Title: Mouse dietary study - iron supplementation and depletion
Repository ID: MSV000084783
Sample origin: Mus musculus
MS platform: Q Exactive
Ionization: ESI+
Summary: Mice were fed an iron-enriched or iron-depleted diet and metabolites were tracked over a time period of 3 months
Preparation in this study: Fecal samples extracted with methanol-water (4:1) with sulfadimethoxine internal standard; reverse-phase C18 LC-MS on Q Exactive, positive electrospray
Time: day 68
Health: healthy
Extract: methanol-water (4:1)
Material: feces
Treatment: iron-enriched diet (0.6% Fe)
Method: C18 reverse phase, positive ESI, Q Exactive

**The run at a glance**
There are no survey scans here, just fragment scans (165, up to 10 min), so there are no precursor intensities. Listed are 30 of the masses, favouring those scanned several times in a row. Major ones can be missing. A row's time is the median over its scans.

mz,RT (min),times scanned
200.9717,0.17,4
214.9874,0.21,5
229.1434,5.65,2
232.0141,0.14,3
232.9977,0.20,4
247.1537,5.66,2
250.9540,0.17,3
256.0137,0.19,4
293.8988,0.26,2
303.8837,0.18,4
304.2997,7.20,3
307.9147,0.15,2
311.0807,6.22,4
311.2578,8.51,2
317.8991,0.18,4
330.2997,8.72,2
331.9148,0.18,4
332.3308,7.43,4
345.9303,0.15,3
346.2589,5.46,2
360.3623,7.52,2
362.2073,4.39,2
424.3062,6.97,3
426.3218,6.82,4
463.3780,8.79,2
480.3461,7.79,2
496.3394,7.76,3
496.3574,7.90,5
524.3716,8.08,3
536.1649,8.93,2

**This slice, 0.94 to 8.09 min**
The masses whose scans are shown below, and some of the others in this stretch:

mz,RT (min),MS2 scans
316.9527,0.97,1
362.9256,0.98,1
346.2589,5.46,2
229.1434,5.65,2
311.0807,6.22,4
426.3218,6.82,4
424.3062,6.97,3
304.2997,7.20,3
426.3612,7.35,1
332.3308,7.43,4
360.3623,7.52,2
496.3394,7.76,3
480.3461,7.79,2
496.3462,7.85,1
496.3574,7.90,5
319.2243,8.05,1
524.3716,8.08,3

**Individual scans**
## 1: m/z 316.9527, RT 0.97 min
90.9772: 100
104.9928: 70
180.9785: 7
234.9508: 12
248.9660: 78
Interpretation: Likely inorganic or metal-containing ion. Estimated probability 0.80.

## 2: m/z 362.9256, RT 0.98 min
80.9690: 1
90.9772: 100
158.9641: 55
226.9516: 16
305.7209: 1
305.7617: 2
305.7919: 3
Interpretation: Likely salt cluster ion. Estimated probability 0.94.

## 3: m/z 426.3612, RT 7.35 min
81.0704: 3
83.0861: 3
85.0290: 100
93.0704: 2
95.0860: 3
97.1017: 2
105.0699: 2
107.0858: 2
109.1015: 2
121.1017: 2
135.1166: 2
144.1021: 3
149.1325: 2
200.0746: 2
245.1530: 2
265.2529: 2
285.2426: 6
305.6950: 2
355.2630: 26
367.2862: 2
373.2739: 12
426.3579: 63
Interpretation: C25H47NO4, [M+H]+: CAR 18:1 or an isomer (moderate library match).
Peak formulas, by exact mass:
- 85.0290 C4H5O2+
- 95.0860 C7H11+
- 109.1015 C8H13+
- 135.1166 C10H15+
- 144.1021 C7H14NO2+
- 265.2529 C18H33O+
- 367.2862 C22H39O4+ (C3H9N lost)
- 426.3579 precursor

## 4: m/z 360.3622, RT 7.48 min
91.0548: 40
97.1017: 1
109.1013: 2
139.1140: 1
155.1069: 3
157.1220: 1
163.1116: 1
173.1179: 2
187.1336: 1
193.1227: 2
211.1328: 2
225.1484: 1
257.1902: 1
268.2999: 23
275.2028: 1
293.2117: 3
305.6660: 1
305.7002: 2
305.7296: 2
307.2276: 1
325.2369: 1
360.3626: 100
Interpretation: [M]+ of C25H46N; probably Cetalkonium, CCCCCCCCCCCCCCCC[N+](C)(C)Cc1ccccc1 or a near isomer. Estimated probability 0.82. Likely class: Benzene and substituted derivatives.
Ranked candidates for C25H46N [M]+:
- Cetalkonium, CCCCCCCCCCCCCCCC[N+](C)(C)Cc1ccccc1 (0.44)
- benzyl-ethyl-methyl-pentadecylazanium, CCCCCCCCCCCCCCC[N+](C)(CC)Cc1ccccc1 (0.07)
- other (0.49)
Peak formulas, by exact mass:
- 91.0548 C7H7+
- 109.1013 C8H13+
- 268.2999 C18H38N+ (C7H8 lost)
- 360.3626 precursor

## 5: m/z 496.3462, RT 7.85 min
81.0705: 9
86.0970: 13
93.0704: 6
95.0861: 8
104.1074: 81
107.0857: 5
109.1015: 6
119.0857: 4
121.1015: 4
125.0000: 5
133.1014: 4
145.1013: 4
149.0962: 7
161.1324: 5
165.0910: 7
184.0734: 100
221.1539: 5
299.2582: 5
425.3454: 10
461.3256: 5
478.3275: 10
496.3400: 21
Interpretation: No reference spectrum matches. Ranked ion formulas (unconfirmed): C28H50NO4S+, score 0.58. The first would be C28H49NO4S as [M+H]+. If C28H50NO4S+: peaks explained: 425.3454 C26H49O2S+, 299.2582 C18H35O3+, 221.1539 C14H21O2+, 165.0910 C10H13O2+, 161.1324 C12H17+, 149.0962 C10H13O+, 121.1015 C9H13+, 119.0857 C9H11+, 109.1015 C8H13+, 107.0857 C8H11+, 104.1074 C5H14NO+, 95.0861 C7H11+, 93.0704 C7H9+, 86.0970 C5H12N+, 81.0705 C6H9+.

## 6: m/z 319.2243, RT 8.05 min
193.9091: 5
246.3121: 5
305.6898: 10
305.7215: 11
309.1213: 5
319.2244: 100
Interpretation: Ion formula C18H32NaO3+; adduct and structure open. This ion alone may not settle the call.

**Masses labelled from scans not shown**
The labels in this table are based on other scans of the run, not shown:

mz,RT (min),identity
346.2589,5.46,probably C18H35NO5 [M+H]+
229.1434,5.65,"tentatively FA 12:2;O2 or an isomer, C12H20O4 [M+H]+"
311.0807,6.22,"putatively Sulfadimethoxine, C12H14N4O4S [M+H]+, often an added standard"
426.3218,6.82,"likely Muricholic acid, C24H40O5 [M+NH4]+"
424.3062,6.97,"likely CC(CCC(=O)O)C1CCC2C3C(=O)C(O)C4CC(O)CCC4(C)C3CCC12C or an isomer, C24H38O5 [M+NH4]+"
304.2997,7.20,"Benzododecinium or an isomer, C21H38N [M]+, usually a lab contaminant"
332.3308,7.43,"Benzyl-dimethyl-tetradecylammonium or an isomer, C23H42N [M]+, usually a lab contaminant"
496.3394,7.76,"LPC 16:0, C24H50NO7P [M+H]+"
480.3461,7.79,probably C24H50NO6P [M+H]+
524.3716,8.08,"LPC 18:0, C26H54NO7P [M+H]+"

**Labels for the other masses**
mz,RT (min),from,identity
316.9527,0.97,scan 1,probably an inorganic or metal-containing ion
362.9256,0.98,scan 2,probably a salt cluster ion
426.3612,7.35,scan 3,"tentatively CAR 18:1 or an isomer, C25H47NO4 [M+H]+"
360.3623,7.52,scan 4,"likely Cetalkonium or an isomer, C25H46N [M]+, usually a lab contaminant"
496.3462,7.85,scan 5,unknown
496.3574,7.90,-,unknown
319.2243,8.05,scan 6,probably C18H32NaO3+